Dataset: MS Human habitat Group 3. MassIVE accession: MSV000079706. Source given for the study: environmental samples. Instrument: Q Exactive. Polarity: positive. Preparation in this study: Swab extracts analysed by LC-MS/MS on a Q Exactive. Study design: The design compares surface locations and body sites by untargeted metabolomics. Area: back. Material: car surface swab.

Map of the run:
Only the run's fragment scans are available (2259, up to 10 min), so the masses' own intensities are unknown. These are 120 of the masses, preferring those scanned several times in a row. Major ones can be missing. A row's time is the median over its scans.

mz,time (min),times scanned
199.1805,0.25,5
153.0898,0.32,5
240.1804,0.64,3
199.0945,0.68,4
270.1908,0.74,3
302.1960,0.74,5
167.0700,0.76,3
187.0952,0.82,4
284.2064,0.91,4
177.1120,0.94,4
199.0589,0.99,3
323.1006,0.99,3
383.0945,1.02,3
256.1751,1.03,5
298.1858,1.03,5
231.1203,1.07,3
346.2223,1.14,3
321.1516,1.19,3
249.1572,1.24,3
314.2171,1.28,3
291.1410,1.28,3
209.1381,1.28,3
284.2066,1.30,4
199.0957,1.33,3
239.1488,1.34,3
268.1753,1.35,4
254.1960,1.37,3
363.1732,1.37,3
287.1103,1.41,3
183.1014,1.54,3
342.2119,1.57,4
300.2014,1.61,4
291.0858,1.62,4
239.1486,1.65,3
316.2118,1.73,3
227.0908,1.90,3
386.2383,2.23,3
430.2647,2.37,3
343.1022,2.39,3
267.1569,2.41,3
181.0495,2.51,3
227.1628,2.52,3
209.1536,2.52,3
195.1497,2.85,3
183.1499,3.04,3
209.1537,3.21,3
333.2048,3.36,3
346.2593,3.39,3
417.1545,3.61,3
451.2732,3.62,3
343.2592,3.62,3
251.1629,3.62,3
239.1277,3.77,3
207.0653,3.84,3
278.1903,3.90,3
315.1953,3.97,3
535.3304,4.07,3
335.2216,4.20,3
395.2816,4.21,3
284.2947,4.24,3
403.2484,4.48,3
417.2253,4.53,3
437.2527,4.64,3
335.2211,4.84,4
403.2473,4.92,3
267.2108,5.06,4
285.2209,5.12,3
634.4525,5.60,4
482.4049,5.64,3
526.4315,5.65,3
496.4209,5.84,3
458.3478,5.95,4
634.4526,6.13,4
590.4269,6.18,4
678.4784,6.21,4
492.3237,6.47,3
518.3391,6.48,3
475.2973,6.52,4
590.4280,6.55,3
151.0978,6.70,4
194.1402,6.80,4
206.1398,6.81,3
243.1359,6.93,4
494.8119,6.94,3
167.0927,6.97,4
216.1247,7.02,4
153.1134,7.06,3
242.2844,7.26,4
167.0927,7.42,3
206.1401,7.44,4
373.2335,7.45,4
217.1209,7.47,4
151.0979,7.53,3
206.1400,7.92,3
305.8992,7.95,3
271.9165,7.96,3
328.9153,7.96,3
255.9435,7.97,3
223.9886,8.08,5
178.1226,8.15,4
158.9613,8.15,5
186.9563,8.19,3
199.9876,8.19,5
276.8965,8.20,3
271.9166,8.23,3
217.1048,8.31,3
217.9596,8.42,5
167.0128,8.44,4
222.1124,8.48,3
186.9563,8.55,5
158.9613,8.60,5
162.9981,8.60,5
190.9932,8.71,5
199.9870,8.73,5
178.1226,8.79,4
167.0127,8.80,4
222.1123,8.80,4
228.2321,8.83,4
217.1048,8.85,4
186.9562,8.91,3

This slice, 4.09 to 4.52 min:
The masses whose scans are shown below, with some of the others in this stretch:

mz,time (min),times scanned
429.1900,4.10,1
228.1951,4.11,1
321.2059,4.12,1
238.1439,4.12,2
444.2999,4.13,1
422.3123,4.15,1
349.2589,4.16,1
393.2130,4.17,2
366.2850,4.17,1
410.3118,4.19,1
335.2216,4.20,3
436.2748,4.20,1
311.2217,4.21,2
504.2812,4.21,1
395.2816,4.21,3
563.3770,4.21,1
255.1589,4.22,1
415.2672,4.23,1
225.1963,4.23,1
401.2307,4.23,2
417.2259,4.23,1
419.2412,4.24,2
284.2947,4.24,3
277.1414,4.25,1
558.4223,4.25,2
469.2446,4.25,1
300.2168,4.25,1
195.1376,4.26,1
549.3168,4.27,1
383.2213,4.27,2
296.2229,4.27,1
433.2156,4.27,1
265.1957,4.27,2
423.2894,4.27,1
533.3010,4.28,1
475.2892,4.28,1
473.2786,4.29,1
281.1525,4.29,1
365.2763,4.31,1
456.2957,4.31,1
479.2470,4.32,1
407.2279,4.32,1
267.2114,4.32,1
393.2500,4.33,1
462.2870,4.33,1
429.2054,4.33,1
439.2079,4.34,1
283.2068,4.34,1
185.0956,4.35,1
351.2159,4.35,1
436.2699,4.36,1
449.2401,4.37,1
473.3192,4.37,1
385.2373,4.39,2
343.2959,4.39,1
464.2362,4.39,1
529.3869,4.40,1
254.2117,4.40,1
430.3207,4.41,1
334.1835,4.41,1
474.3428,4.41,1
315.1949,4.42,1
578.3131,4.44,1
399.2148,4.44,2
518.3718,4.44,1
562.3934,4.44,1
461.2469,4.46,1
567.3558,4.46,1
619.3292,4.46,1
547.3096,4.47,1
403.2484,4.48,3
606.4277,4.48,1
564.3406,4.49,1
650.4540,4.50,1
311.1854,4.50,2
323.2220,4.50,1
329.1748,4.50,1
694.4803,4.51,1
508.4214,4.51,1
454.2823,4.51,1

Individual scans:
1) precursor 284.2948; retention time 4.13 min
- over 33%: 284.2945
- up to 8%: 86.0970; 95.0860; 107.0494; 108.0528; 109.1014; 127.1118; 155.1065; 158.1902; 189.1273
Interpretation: Ion formula probably C18H38NO+.

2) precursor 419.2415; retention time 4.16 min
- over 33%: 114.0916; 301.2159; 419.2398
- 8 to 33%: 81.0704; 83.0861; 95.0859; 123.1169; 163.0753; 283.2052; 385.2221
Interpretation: By mass alone: 123.1169 C9H15+, 95.0859 C7H11+, 83.0861 C6H11+, 81.0704 C6H9+.

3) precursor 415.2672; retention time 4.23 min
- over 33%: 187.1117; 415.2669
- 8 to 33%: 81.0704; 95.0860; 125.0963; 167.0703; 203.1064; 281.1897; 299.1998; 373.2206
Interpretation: Mass differences fit C3H6 to 373.2206. By mass alone: 95.0860 C7H11+, 81.0704 C6H9+. Ranked ion formulas (unconfirmed): C22H39O7+ 0.21.

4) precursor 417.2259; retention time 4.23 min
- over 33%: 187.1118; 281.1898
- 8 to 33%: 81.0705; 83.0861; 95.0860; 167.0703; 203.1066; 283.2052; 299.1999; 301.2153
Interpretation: Ion formula probably C24H33O6+. This scan alone may not settle the call. Confidence 0.79.
Annotated peaks:
  m/z 301.2153 C20H29O2+ (loss of C4H4O4)
  m/z 299.1999 C20H27O2+ (loss of C4H6O4)
  m/z 283.2052 C20H27O+ (loss of C4H6O5)
  m/z 281.1898 C20H25O+ (loss of C4H8O5)
  m/z 203.1066 C13H15O2+
  m/z 187.1118 C13H15O+
  m/z 167.0703 C9H11O3+
  m/z 95.0860 C7H11+
  m/z 83.0861 C6H11+
  m/z 81.0705 C6H9+

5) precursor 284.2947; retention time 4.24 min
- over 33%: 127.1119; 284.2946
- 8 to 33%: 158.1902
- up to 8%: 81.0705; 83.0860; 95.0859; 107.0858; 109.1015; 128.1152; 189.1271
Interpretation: Ion formula probably C18H38NO+. This scan alone may not settle the call. Confidence 0.67.
Annotated peaks:
  m/z 284.2946 precursor
  m/z 158.1902 C10H24N+ (loss of C8H14O)
  m/z 127.1119 C8H15O+ (loss of C10H23N)
  m/z 109.1015 C8H13+
  m/z 95.0859 C7H11+
  m/z 83.0860 C6H11+
  m/z 81.0705 C6H9+

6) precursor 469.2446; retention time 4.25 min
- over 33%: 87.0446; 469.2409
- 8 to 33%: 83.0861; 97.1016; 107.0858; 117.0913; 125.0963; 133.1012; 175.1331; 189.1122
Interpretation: By mass alone: 117.0913 C6H13O2+, 107.0858 C8H11+, 97.1016 C7H13+, 87.0446 C4H7O2+, 83.0861 C6H11+. Ranked ion formulas (unconfirmed): C24H37O9+ 0.45.

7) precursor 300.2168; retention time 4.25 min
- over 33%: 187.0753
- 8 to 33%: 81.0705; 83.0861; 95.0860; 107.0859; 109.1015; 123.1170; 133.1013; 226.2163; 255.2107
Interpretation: Ion formula probably C16H30NO4+.

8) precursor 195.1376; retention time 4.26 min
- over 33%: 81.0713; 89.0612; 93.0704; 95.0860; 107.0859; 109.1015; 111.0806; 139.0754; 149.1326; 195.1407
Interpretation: Likely formula C12H18O2 ([M+H]+, ion C12H19O2+). Confidence 0.80.
Annotated peaks:
  m/z 149.1326 C11H17+ (loss of CH2O2)
  m/z 139.0754 C8H11O2+ (loss of C4H8)
  m/z 111.0806 C7H11O+ (loss of C5H8O)
  m/z 109.1015 C8H13+ (loss of C4H6O2)
  m/z 107.0859 C8H11+ (loss of C4H8O2)
  m/z 95.0860 C7H11+ (loss of C5H8O2)
  m/z 93.0704 C7H9+ (loss of C5H10O2)

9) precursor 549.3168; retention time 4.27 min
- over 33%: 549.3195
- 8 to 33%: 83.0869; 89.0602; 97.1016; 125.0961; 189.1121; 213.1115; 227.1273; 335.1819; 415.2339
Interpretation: By mass alone: 97.1016 C7H13+, 89.0602 C4H9O2+.

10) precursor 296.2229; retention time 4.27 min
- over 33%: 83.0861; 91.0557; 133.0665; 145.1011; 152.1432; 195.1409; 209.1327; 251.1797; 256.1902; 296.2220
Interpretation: Ion formula C17H30NO3+; adduct and structure open. Confidence 0.90.
Annotated peaks:
  m/z 296.2220 precursor
  m/z 256.1902 C14H26NO3+ (loss of C3H4)
  m/z 152.1432 C10H18N+ (loss of C7H12O3)
  m/z 145.1011 C11H13+
  m/z 83.0861 C6H11+

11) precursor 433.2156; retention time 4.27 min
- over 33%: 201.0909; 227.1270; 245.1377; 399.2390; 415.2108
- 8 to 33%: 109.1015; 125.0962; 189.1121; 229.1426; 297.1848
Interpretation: By mass alone: 109.1015 C8H13+.

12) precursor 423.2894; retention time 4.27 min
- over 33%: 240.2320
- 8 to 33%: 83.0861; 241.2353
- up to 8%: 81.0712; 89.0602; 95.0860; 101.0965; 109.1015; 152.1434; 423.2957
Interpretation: By mass alone: 152.1434 C10H18N+, 101.0965 C6H13O+, 95.0860 C7H11+, 83.0861 C6H11+.

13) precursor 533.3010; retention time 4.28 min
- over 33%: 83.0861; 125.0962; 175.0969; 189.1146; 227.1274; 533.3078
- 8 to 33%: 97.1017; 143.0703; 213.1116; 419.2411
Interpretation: By mass alone: 97.1017 C7H13+, 83.0861 C6H11+.

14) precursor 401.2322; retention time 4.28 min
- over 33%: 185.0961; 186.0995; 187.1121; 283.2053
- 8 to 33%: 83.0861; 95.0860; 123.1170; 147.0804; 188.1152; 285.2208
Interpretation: Ion formula probably C24H33O5+. Confidence 0.84.
Structure candidates for C24H32O5 [M+H]+, most likely first:
  Abiesadine q, CC(C)c1ccc2c(c1)C(=O)CC1C(C)(COC(=O)CCC(=O)O)CCCC21C, p=15%
  CCC12CCC3c4ccc(OC)cc4CCC3C1CCC2OC(=O)CCC(=O)O, p=3%
  not listed, p=82%
Annotated peaks:
  m/z 285.2208 C20H29O+ (loss of C4H4O4)
  m/z 283.2053 C20H27O+ (loss of C4H6O4)
  m/z 187.1121 C13H15O+
  m/z 185.0961 C13H13O+
  m/z 147.0804 C10H11O+
  m/z 123.1170 C9H15+
  m/z 95.0860 C7H11+
  m/z 83.0861 C6H11+

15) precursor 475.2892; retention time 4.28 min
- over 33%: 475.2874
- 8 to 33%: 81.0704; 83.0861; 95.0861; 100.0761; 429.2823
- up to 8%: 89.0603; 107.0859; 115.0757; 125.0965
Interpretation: By mass alone: 125.0965 C8H13O+, 115.0757 C6H11O2+, 107.0859 C8H11+, 100.0761 C5H10NO+, 95.0861 C7H11+, 89.0603 C4H9O2+, 83.0861 C6H11+, 81.0704 C6H9+.

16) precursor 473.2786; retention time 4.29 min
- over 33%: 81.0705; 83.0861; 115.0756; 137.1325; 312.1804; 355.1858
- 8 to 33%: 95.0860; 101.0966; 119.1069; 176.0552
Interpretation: By mass alone: 137.1325 C10H17+, 119.1069 C6H15O2+, 115.0756 C6H11O2+, 101.0966 C6H13O+, 95.0860 C7H11+, 83.0861 C6H11+, 81.0705 C6H9+.

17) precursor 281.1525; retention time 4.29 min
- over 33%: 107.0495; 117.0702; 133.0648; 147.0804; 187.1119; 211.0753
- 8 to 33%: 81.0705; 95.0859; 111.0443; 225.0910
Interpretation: Mass differences fit C4H8 to 225.0910. Ranked ion formulas (unconfirmed): C19H21O2+ 0.54. If C19H21O2+: fragment formulas: 225.0910 C15H13O2+, 211.0753 C14H11O2+, 187.1119 C13H15O+, 147.0804 C10H11O+, 133.0648 C9H9O+, 117.0702 C9H9+, 111.0443 C6H7O2+, 107.0495 C7H7O+, 95.0859 C7H11+, 81.0705 C6H9+.

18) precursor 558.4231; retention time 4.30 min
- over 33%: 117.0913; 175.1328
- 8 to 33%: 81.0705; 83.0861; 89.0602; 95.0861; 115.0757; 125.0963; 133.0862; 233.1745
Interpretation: [M+NH4]+ of C27H56O10, probably PPG (9), CC(O)COC(C)COC(C)COC(C)COC(C)COC(C)COC(C)COC(C)COC(C)CO. Confidence 0.78.
Structure candidates for C27H56O10 [M+NH4]+, most likely first:
  PPG (9), CC(O)COC(C)COC(C)COC(C)COC(C)COC(C)COC(C)COC(C)COC(C)CO, p=78%
  not listed, p=22%
Annotated peaks:
  m/z 233.1745 C12H25O4+
  m/z 175.1328 C9H19O3+
  m/z 125.0963 C8H13O+
  m/z 117.0913 C6H13O2+
  m/z 115.0757 C6H11O2+
  m/z 95.0861 C7H11+
  m/z 89.0602 C4H9O2+ (piece *COC(C)CO)
  m/z 83.0861 C6H11+
  m/z 81.0705 C6H9+

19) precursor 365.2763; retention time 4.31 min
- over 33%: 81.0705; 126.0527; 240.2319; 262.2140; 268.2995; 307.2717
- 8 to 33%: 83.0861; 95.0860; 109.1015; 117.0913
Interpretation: By mass alone: 117.0913 C6H13O2+, 109.1015 C8H13+, 95.0860 C7H11+, 83.0861 C6H11+, 81.0705 C6H9+.

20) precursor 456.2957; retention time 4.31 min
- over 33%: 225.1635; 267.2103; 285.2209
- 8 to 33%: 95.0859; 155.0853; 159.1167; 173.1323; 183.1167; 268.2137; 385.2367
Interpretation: Likely formula C24H38O7 ([M+NH4]+, ion C24H42NO7+). Confidence 0.77.
Annotated peaks:
  m/z 385.2367 C24H33O4+
  m/z 225.1635 C17H21+
  m/z 183.1167 C14H15+
  m/z 173.1323 C13H17+
  m/z 159.1167 C12H15+
  m/z 155.0853 C12H11+
  m/z 95.0859 C7H11+

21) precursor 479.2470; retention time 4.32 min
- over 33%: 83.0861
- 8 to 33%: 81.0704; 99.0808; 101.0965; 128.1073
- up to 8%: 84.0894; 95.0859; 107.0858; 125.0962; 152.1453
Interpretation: By mass alone: 128.1073 C7H14NO+, 107.0858 C8H11+, 101.0965 C6H13O+, 99.0808 C6H11O+, 95.0859 C7H11+, 83.0861 C6H11+, 81.0704 C6H9+. Ranked ion formulas (unconfirmed): C22H39O11+ 0.28.

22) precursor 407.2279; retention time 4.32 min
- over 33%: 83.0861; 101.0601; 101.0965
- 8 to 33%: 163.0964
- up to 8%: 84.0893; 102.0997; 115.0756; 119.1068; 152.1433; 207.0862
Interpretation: Ranked ion formulas (unconfirmed): C19H35O9+ 0.70. Top candidate: [M+H]+ of C19H34O9. If C19H35O9+: peaks explained: 207.0862 C8H15O6+, 163.0964 C7H15O4+, 119.1068 C6H15O2+, 101.0965 C6H13O+, 101.0601 C5H9O2+, 83.0861 C6H11+.

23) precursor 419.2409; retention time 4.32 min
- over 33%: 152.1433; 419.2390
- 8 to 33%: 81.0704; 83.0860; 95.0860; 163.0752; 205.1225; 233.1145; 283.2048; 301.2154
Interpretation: By mass alone: 152.1433 C10H18N+, 95.0860 C7H11+, 83.0860 C6H11+, 81.0704 C6H9+.

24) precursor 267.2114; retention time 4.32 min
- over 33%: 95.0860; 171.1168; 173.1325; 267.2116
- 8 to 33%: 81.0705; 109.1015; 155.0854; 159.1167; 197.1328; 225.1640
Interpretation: Ion formula C20H27+; adduct and structure open. Confidence 1.00.
Annotated peaks:
  m/z 267.2116 precursor
  m/z 225.1640 C17H21+ (loss of C3H6)
  m/z 197.1328 C15H17+ (loss of C5H10)
  m/z 173.1325 C13H17+ (loss of C7H10)
  m/z 171.1168 C13H15+ (loss of C7H12)
  m/z 159.1167 C12H15+ (loss of C8H12)
  m/z 155.0854 C12H11+ (loss of C8H16)
  m/z 109.1015 C8H13+ (loss of C12H14)
  m/z 95.0860 C7H11+ (loss of C13H16)
  m/z 81.0705 C6H9+ (loss of C14H18)

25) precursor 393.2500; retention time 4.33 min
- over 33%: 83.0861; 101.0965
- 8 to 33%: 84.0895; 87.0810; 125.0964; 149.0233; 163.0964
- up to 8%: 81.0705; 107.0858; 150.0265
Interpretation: By mass alone: 125.0964 C8H13O+, 107.0858 C8H11+, 101.0965 C6H13O+, 87.0810 C5H11O+, 83.0861 C6H11+, 81.0705 C6H9+. Ranked ion formulas (unconfirmed): C20H33N4O4+ 0.21; C19H37O8+ 0.13.

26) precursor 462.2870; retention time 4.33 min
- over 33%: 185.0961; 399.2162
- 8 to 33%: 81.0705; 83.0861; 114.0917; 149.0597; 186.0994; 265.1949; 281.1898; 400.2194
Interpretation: By mass alone: 114.0917 C6H12NO+, 83.0861 C6H11+, 81.0705 C6H9+. Ranked ion formulas (unconfirmed): C26H40NO6+ 0.10.

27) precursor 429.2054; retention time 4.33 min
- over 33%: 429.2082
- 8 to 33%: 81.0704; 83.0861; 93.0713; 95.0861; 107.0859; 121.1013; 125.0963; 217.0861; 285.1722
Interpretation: By mass alone: 121.1013 C9H13+, 107.0859 C8H11+, 95.0861 C7H11+, 83.0861 C6H11+, 81.0704 C6H9+.

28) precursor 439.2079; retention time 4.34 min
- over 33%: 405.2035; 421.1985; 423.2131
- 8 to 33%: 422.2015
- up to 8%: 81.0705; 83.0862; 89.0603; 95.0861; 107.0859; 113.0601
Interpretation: Likely formula C24H32O6 ([M+Na]+, ion C24H32NaO6+).

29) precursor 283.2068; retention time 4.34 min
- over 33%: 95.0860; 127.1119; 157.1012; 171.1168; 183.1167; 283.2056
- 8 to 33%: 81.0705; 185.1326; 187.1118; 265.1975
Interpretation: Ion formula C20H27O+; adduct and structure open. Confidence 1.00.
Annotated peaks:
  m/z 283.2056 precursor
  m/z 187.1118 C13H15O+ (loss of C7H12)
  m/z 185.1326 C14H17+ (loss of C6H10O)
  m/z 183.1167 C14H15+ (loss of C6H12O)
  m/z 171.1168 C13H15+ (loss of C7H12O)
  m/z 157.1012 C12H13+ (loss of C8H14O)
  m/z 127.1119 C8H15O+ (loss of C12H12)
  m/z 95.0860 C7H11+ (loss of C13H16O)
  m/z 81.0705 C6H9+

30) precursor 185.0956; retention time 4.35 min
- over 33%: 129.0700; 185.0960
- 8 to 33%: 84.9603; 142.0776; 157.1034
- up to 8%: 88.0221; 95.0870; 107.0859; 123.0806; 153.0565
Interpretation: Ion formula probably C13H13O+. Possibly formed in the source.

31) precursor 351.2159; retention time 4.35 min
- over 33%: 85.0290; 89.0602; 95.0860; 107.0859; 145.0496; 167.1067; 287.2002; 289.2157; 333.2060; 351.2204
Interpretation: Ion formula C20H31O5+; adduct and structure open. Confidence 1.00.
Annotated peaks:
  m/z 351.2204 precursor
  m/z 333.2060 C20H29O4+ (loss of H2O)
  m/z 289.2157 C19H29O2+ (loss of CH2O3)
  m/z 287.2002 C19H27O2+ (loss of CH2O2 + H2O)
  m/z 167.1067 C10H15O2+ (loss of C10H16O3)
  m/z 145.0496 C6H9O4+
  m/z 107.0859 C8H11+
  m/z 95.0860 C7H11+
  m/z 85.0290 C4H5O2+

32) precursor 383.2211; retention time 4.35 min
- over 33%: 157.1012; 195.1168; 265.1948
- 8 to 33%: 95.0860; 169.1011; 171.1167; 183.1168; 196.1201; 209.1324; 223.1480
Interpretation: Ion formula C24H31O4+; adduct and structure open. Confidence 0.99. Likely class: Prenol lipids.
Annotated peaks:
  m/z 265.1948 C20H25+ (loss of C4H6O4)
  m/z 223.1480 C17H19+ (loss of C7H12O4)
  m/z 209.1324 C16H17+ (loss of C8H14O4)
  m/z 195.1168 C15H15+ (loss of C9H16O4)
  m/z 183.1168 C14H15+
  m/z 171.1167 C13H15+
  m/z 169.1011 C13H13+
  m/z 157.1012 C12H13+
  m/z 95.0860 C7H11+

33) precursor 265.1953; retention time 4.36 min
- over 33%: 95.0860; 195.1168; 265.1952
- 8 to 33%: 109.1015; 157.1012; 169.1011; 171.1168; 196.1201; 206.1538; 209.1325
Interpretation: Ion formula C20H25+; adduct and structure open. Confidence 1.00.
Structure candidates for C20H28O2 [M+H-2H2O]+, most likely first:
  C=C(C)c1ccc2c(c1)C(O)CC1C(C)(CO)CCCC21C, p=13%
  not listed, p=87%
Annotated peaks:
  m/z 265.1952 precursor
  m/z 209.1325 C16H17+ (loss of C4H8)
  m/z 195.1168 C15H15+ (loss of C5H10)
  m/z 171.1168 C13H15+ (loss of C7H10)
  m/z 169.1011 C13H13+ (loss of C7H12)
  m/z 157.1012 C12H13+ (loss of C8H12)
  m/z 109.1015 C8H13+ (loss of C12H12)
  m/z 95.0860 C7H11+ (loss of C13H14)

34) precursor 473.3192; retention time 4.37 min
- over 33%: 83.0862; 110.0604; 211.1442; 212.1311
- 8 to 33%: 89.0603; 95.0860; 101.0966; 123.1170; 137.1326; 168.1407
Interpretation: By mass alone: 137.1326 C10H17+, 123.1170 C9H15+, 110.0604 C6H8NO+, 101.0966 C6H13O+, 95.0860 C7H11+, 89.0603 C4H9O2+, 83.0862 C6H11+.

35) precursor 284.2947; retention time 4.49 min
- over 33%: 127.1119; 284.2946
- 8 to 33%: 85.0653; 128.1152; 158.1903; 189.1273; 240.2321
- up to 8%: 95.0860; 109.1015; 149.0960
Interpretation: Ion formula C18H38NO+; adduct and structure open. Confidence 0.99.
Annotated peaks:
  m/z 284.2946 precursor
  m/z 240.2321 C15H30NO+ (loss of C3H8)
  m/z 158.1903 C10H24N+ (loss of C8H14O)
  m/z 127.1119 C8H15O+ (loss of C10H23N)
  m/z 109.1015 C8H13+
  m/z 95.0860 C7H11+
  m/z 85.0653 C5H9O+ (loss of C13H29N)

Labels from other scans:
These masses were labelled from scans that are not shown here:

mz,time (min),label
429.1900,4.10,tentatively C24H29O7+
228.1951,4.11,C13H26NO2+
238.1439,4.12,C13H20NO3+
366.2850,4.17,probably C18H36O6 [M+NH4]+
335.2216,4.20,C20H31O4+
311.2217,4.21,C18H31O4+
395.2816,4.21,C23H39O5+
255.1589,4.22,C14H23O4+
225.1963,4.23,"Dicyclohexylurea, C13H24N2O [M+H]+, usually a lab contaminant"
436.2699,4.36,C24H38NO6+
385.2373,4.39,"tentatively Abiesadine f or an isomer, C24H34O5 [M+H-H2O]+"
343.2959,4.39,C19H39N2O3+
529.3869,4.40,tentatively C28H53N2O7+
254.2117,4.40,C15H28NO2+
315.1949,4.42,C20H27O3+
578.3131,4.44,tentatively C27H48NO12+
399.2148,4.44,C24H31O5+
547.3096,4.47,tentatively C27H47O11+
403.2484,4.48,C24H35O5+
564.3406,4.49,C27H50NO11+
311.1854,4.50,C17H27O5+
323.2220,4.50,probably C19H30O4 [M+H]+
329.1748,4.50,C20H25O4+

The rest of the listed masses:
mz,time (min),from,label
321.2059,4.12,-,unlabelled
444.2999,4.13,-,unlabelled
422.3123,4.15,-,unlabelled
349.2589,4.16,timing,probably [M+H]+ of the molecule that gives 366.2850 (C18H36O6)
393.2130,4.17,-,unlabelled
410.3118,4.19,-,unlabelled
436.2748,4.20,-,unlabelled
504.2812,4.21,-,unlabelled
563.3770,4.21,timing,"probably [M+Na]+ of the molecule that gives 558.4223 (likely PPG (9)), usually a lab contaminant"
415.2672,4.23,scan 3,unlabelled
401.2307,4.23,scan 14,tentatively C24H33O5+
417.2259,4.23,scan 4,tentatively C24H33O6+
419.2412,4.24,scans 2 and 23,unlabelled
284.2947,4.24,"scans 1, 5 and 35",tentatively C18H38NO+
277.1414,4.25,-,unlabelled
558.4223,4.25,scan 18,"likely PPG (9), C27H56O10 [M+NH4]+, usually a lab contaminant"
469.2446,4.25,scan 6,unlabelled
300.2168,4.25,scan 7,tentatively C16H30NO4+
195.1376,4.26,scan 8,probably C12H18O2 [M+H]+
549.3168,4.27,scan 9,unlabelled
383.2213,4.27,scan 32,C24H31O4+
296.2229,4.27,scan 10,C17H30NO3+
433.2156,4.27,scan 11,unlabelled
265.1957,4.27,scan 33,C20H25+
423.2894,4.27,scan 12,unlabelled
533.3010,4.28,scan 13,unlabelled
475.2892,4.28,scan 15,unlabelled
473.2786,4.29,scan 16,unlabelled
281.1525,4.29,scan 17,unlabelled
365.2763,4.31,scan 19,unlabelled
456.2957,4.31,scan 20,probably C24H38O7 [M+NH4]+
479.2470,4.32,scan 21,unlabelled
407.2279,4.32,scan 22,unlabelled
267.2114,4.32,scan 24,C20H27+
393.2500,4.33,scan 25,unlabelled
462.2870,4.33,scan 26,unlabelled
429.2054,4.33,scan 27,unlabelled
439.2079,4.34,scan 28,probably C24H32O6 [M+Na]+
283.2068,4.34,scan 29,C20H27O+
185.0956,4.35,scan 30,tentatively C13H13O+
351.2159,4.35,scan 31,C20H31O5+
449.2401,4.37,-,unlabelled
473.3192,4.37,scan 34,unlabelled
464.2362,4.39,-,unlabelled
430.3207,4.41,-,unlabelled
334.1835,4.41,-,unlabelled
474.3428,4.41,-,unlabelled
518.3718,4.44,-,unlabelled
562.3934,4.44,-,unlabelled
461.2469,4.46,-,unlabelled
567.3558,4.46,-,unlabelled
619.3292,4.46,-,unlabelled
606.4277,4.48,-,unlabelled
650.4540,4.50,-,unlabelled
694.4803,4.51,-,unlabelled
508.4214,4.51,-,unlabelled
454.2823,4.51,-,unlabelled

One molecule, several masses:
- At 4.17 min, 2 masses probably come from one molecule, C18H36O6: 366.2850 [M+NH4]+ and 349.2589 [M+H]+.
- At 4.25 min, 2 masses probably come from one molecule, likely PPG (9) (C27H56O10), usually a lab contaminant: 558.4223 [M+NH4]+ and 563.3770 [M+Na]+.